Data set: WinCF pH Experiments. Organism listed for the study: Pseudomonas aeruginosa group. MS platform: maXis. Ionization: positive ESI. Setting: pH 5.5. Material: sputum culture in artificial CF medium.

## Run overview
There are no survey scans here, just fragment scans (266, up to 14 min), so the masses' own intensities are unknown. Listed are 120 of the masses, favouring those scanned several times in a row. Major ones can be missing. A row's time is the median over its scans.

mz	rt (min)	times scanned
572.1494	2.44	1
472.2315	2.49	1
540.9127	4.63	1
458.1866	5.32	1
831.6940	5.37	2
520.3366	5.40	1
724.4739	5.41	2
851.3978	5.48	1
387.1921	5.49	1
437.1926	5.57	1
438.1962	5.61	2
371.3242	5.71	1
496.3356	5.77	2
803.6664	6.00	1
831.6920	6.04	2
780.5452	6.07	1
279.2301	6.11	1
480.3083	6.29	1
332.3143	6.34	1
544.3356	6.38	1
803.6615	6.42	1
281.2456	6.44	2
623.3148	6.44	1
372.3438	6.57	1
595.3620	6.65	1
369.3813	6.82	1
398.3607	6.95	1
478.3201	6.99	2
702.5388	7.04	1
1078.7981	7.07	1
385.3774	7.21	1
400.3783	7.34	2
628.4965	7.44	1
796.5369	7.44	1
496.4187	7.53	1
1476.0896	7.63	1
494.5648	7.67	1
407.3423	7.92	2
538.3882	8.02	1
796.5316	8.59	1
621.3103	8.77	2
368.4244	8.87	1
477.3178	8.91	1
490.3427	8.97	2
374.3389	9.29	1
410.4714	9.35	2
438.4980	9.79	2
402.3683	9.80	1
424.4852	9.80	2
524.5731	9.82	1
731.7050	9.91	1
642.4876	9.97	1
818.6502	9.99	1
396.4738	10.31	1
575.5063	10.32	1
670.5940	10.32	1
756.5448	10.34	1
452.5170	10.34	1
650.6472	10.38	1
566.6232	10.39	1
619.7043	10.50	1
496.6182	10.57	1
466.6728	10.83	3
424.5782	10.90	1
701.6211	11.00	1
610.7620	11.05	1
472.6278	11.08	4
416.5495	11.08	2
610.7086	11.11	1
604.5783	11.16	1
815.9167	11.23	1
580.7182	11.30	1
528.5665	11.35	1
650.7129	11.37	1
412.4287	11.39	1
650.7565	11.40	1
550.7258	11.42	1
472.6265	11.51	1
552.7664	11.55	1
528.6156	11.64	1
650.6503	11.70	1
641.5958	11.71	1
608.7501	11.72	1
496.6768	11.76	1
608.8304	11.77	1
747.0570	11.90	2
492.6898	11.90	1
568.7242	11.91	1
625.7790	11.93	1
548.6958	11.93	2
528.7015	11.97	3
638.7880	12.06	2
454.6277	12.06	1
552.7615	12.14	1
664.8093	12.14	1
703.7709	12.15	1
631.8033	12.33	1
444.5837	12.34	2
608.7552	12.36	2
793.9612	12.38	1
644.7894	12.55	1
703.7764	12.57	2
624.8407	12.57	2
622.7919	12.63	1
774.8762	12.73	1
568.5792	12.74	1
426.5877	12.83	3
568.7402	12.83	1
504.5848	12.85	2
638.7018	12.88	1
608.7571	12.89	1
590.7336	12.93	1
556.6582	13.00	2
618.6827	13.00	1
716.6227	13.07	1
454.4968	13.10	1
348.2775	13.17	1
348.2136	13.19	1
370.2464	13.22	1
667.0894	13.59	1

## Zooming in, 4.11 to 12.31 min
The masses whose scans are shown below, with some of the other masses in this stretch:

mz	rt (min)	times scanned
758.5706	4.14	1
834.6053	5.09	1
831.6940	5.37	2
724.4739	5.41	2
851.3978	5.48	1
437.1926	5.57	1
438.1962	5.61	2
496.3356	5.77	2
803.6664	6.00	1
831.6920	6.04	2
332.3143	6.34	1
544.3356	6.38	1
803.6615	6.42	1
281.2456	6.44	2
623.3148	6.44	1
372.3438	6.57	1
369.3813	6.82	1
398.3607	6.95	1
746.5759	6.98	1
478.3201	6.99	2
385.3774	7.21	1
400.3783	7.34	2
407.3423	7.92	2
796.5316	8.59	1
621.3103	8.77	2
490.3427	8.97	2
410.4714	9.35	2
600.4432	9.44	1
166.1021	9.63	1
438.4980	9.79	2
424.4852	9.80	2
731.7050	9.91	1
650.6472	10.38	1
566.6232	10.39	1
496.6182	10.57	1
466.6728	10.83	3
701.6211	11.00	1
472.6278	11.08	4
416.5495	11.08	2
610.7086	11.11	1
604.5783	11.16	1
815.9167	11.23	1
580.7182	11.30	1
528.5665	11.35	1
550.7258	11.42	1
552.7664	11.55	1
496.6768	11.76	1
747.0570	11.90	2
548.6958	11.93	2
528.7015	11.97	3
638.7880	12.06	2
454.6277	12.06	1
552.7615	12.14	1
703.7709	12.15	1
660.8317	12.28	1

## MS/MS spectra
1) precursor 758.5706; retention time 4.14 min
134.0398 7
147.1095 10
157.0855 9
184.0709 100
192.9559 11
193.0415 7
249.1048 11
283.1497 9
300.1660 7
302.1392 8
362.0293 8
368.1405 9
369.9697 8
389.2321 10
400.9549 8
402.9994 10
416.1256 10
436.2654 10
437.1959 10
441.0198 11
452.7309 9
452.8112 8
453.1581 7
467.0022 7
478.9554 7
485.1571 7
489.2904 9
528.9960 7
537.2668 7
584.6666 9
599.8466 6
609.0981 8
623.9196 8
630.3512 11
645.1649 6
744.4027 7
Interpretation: Ion formula C42H81NO8P+; adduct and structure open.

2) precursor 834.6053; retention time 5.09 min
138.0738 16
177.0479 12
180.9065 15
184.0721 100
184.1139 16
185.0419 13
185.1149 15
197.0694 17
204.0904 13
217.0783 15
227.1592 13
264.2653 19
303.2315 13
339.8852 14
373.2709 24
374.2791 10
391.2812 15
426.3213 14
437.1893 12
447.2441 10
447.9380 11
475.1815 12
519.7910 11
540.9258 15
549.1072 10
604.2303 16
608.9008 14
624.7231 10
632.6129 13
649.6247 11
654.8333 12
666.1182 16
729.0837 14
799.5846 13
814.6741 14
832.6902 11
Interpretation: Fragments are those of a phosphatidylcholine. Mass fits PC 40:6, C48H84NO8P, as [M+H]+.
Peaks: 184.0721: C5H15NO4P+; 303.2315: C20H31O2+; 373.2709: C24H37O3+; 374.2791: C20H41NO3P+; 391.2812: C24H39O4+; 426.3213: C24H44NO5+; 649.6247: C46H81O+; 799.5846: C48H82NO6P+•

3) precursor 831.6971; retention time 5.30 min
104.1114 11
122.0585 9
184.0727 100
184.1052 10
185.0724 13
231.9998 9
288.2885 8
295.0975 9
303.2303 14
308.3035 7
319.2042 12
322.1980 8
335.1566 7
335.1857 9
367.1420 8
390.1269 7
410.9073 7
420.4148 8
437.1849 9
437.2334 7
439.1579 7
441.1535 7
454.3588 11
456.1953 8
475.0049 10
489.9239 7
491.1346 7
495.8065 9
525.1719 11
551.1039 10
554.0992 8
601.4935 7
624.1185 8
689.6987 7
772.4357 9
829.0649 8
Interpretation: Tentatively the lipid SM 42:0;O4 (C47H97N2O8P, [M+H-H2O]+). Confidence 0.57.
Peaks: 184.0727: C5H15NO4P+; 288.2885: C17H38NO2+; 303.2303: C20H31O2+; 601.4935: C35H70O5P+

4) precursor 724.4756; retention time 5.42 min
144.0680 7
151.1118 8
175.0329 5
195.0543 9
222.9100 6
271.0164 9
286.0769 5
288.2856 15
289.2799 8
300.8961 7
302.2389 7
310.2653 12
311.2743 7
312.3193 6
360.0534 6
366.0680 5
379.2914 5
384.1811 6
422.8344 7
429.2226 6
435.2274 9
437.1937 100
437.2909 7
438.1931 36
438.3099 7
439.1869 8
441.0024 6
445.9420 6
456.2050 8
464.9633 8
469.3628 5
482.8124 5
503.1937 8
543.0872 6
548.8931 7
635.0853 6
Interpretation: Best ion formula, uncertain: C41H67NNaO8+. This ion alone may not settle the call. Confidence 0.74.
Peaks: 151.1118: C10H15O+; 310.2653: C23H34+•; 311.2743: C23H35+; 384.1811: C22H26NO5+; 429.2226: C23H34NaO6+; 437.1937: C24H30NaO6+; 437.2909: C25H41O6+; 469.3628: C29H50NaO3+

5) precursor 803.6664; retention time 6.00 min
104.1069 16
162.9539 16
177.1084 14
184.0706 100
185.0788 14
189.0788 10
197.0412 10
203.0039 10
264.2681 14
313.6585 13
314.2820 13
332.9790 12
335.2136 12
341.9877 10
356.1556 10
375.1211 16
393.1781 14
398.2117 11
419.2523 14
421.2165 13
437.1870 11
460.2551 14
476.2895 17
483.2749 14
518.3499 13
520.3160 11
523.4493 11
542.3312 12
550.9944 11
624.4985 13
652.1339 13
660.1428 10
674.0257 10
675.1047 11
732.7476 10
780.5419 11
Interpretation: Best ion formula, uncertain: C45H92N2O7P+. A better scan would help confirm this.

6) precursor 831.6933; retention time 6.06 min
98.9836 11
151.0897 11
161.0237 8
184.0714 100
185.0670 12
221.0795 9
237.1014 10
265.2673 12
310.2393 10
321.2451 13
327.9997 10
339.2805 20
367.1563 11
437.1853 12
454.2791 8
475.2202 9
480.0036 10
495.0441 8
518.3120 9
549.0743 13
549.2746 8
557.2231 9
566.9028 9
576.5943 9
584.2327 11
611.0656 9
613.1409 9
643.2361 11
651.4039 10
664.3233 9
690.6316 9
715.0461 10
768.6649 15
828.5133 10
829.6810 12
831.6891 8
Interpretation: Best ion formula, uncertain: C47H96N2O7P+.

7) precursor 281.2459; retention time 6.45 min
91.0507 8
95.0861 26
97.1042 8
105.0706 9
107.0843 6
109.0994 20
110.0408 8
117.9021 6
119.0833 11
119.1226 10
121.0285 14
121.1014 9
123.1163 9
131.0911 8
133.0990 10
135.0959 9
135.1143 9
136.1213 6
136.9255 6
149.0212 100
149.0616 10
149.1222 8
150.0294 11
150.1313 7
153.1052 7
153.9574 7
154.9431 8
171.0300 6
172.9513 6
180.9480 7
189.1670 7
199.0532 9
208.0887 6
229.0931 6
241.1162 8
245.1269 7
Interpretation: Best ion formula, uncertain: C18H33O2+. A better scan would help confirm this. Much of the strong signal is not assigned to this ion.

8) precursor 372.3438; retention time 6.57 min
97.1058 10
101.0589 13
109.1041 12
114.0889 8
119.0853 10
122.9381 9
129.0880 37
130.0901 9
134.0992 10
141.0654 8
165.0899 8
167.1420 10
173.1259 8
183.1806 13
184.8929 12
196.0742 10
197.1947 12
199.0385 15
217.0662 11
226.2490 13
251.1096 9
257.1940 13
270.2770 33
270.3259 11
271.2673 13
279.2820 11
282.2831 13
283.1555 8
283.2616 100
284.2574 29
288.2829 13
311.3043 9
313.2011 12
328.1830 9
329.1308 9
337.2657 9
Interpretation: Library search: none. No confident formula. By mass alone: 141.0654 C6H9N2O2+, 119.0853 C9H11+.

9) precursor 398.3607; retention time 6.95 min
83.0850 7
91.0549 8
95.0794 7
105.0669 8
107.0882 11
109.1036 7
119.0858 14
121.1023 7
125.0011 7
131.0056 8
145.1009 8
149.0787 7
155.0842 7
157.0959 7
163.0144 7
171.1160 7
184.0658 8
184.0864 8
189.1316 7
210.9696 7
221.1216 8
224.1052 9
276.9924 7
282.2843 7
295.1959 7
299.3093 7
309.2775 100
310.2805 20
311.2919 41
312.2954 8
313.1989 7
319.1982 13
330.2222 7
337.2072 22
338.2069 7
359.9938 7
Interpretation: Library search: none. No confident formula. By mass alone: 171.1160 C13H15+, 145.1009 C11H13+, 119.0858 C9H11+, 91.0549 C7H7+, 83.0850 C6H11+.

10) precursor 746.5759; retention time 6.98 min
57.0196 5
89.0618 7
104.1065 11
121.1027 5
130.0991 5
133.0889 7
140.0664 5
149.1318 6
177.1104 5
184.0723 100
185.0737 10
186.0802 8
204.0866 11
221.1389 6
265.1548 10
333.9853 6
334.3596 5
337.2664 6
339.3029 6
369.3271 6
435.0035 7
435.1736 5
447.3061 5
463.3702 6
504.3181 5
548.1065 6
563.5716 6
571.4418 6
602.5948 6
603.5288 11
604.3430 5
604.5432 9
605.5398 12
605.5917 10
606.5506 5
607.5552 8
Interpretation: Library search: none. No confident formula. By mass alone: 149.1318 C11H17+, 104.1065 C5H14NO+.

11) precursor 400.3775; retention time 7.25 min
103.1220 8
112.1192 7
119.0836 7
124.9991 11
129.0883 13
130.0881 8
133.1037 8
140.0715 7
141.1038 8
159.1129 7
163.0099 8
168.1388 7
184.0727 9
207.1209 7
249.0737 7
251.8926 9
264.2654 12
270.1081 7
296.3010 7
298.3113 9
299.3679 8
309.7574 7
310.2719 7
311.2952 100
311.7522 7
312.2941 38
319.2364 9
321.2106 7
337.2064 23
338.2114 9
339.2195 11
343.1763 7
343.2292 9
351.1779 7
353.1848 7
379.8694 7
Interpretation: Best ion formula, uncertain: C24H50NO3+.

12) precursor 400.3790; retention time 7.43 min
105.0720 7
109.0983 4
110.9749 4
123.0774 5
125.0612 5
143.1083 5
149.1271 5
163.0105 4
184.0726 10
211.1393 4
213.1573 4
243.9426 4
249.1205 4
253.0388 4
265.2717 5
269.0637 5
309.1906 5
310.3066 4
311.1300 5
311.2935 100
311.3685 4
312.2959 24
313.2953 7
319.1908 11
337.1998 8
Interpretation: Best ion formula, uncertain: C24H50NO3+. Confidence 0.84.
Peaks: 311.2935: C20H39O2+ loss of C4H11NO; 311.3685: C22H47+ loss of C2H3NO3

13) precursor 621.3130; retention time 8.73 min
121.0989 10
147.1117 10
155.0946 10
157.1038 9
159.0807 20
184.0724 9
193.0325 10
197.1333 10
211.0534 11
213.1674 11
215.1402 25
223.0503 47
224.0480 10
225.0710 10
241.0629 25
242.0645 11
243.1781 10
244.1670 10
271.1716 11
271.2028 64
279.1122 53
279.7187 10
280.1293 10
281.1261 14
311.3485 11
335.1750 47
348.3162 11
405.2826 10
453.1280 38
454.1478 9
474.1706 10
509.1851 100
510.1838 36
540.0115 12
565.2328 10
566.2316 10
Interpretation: C33H51O7P2+; most likely C33H50O7P2 as [M+H]+. No structure assigned. A better scan would help confirm this. Confidence 0.90.
Peaks: 159.0807: C11H11O+; 197.1333: C15H17+; 279.1122: C8H25O6P2+; 509.1851: C25H35O7P2+
Possible structures for C33H50O7P2 [M+H]+ (probability): CC(C)(C)c1ccc(OP2OCC3(CO2)COP(=O)(Oc2ccc(C(C)(C)C)cc2C(C)(C)C)OC3)c(C(C)(C)C)c1 0.12; none of these 0.88

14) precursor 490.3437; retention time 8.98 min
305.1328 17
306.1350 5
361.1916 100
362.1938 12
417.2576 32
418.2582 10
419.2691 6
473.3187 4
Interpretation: Best ion formula, uncertain: C31H44N3O2+. A better scan would help confirm this. Confidence 0.79.
Peaks: 361.1916: C23H25N2O2+; 419.2691: C27H35N2O2+ loss of C4H9N; 473.3187: C31H41N2O2+ loss of NH3

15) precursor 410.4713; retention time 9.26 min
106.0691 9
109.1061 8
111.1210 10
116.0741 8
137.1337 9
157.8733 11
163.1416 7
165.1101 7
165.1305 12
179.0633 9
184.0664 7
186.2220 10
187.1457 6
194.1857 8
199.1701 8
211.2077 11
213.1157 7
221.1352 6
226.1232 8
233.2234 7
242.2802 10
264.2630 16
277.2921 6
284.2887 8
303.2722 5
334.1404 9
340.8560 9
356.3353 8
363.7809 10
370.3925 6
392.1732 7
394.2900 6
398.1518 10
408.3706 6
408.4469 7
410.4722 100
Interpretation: Best ion formula, uncertain: C28H60N+.

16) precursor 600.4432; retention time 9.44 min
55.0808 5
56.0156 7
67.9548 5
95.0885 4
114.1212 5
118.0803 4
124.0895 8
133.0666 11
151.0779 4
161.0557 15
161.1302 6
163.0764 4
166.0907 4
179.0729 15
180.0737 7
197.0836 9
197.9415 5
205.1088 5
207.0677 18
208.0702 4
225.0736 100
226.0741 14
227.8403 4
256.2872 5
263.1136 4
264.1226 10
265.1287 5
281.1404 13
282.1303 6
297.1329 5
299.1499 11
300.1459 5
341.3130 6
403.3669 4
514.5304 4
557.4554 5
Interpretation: Best ion formula, uncertain: C33H62NO8+. A better scan would help confirm this.

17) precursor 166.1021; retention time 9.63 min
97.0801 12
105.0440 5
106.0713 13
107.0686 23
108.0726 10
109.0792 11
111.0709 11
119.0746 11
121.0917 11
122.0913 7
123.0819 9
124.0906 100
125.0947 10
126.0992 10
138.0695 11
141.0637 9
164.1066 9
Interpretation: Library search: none. No confident formula. Losses from the precursor: C2H4 to 138.0695, C2H2O to 124.0906.

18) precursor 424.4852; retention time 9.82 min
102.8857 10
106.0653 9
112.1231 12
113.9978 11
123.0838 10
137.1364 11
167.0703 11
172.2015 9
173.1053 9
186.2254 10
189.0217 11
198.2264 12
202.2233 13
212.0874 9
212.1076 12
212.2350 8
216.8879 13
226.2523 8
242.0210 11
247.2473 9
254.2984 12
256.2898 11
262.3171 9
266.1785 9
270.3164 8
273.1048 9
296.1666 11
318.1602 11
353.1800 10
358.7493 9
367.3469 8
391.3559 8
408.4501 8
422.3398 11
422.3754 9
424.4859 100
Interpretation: Best ion formula, uncertain: C29H62N+. A better scan would help confirm this. Much of the strong signal is not assigned to this ion.

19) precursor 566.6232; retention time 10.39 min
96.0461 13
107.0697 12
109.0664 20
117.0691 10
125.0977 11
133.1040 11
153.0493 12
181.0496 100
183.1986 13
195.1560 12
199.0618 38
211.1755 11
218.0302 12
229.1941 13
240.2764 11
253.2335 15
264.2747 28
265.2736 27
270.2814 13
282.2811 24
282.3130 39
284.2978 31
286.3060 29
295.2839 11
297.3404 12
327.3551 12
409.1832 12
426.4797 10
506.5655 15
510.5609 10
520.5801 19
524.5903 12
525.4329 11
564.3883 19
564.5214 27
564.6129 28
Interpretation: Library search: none. No confident formula. Losses from the precursor: C2H6O to 520.5801, C4H8 to 510.5609. By mass alone: 117.0691 C9H9+, 107.0697 C4H11O3+.

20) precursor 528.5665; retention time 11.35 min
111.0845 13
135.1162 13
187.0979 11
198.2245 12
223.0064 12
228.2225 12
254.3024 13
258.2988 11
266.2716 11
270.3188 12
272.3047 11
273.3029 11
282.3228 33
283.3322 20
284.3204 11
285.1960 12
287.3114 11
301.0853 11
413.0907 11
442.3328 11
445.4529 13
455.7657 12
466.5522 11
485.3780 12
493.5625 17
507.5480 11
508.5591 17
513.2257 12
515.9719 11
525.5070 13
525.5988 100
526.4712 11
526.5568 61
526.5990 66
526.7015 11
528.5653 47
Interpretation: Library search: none. No confident formula. Losses from the precursor: HF to 508.5591. By mass alone: 135.1162 C10H15+.

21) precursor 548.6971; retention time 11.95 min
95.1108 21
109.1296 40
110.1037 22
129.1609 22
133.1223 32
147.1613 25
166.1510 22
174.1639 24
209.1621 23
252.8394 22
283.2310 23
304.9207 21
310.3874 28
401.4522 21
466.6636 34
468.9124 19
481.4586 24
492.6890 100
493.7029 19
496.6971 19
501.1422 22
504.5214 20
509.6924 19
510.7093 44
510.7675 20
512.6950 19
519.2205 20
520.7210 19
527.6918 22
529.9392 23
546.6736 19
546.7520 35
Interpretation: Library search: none. No confident formula. By mass alone: 147.1613 C6H19N4+, 133.1223 C7H17O2+.

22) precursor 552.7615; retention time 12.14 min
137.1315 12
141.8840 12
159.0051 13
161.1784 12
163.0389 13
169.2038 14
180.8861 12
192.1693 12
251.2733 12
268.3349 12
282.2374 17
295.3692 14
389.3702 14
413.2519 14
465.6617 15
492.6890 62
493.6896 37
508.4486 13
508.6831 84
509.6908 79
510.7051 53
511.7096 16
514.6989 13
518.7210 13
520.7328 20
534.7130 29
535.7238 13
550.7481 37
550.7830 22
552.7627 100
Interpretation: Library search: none. No confident formula. Losses from the precursor: CH4O to 520.7328, C3H9N to 493.6896.

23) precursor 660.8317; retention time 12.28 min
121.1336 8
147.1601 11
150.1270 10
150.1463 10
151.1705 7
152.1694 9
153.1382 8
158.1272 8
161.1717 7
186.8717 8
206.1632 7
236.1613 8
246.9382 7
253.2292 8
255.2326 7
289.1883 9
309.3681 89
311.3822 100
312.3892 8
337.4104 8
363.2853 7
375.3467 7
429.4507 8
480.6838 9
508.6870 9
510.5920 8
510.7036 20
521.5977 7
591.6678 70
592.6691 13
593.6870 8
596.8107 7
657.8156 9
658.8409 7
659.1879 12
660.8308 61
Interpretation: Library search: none. No confident formula. By mass alone: 153.1382 C9H17N2+, 150.1270 C10H16N+, 147.1601 C6H19N4+.

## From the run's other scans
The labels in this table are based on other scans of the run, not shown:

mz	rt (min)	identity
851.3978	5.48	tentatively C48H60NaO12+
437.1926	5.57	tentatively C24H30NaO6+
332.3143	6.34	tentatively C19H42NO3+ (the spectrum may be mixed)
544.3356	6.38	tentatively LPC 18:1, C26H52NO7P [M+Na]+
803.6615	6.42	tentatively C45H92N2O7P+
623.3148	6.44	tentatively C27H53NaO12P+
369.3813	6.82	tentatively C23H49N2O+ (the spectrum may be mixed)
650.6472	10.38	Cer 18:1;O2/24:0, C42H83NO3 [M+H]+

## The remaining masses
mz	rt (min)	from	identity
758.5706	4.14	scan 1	probably C42H81NO8P+
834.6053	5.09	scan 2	PC 40:6, C48H84NO8P [M+H]+
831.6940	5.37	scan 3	tentatively SM 42:0;O4, C47H97N2O8P [M+H-H2O]+
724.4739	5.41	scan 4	tentatively C41H67NNaO8+
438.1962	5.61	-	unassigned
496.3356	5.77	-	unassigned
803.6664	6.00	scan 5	tentatively C45H92N2O7P+
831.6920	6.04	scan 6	tentatively C47H96N2O7P+
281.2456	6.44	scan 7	tentatively C18H33O2+ (the spectrum may be mixed)
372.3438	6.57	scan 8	unassigned
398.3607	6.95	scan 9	unassigned
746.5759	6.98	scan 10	unassigned
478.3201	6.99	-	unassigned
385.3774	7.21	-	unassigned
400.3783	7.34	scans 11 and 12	tentatively C24H50NO3+
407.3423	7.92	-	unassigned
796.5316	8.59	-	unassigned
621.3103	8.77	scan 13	probably C33H50O7P2 [M+H]+
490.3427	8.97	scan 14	tentatively C31H44N3O2+
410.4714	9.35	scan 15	tentatively C28H60N+
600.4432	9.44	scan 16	tentatively C33H62NO8+
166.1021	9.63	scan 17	unassigned
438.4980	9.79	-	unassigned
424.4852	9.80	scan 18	tentatively C29H62N+ (the spectrum may be mixed)
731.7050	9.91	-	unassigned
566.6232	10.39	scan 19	unassigned
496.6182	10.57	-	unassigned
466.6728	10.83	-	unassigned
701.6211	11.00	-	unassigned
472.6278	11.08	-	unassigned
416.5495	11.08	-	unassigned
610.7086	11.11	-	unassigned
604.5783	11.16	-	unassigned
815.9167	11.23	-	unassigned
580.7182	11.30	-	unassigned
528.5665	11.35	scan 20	unassigned
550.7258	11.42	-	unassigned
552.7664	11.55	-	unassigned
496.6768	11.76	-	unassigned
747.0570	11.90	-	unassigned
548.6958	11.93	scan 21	unassigned
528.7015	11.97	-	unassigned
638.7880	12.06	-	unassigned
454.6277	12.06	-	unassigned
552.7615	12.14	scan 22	unassigned
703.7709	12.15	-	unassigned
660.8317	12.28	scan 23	unassigned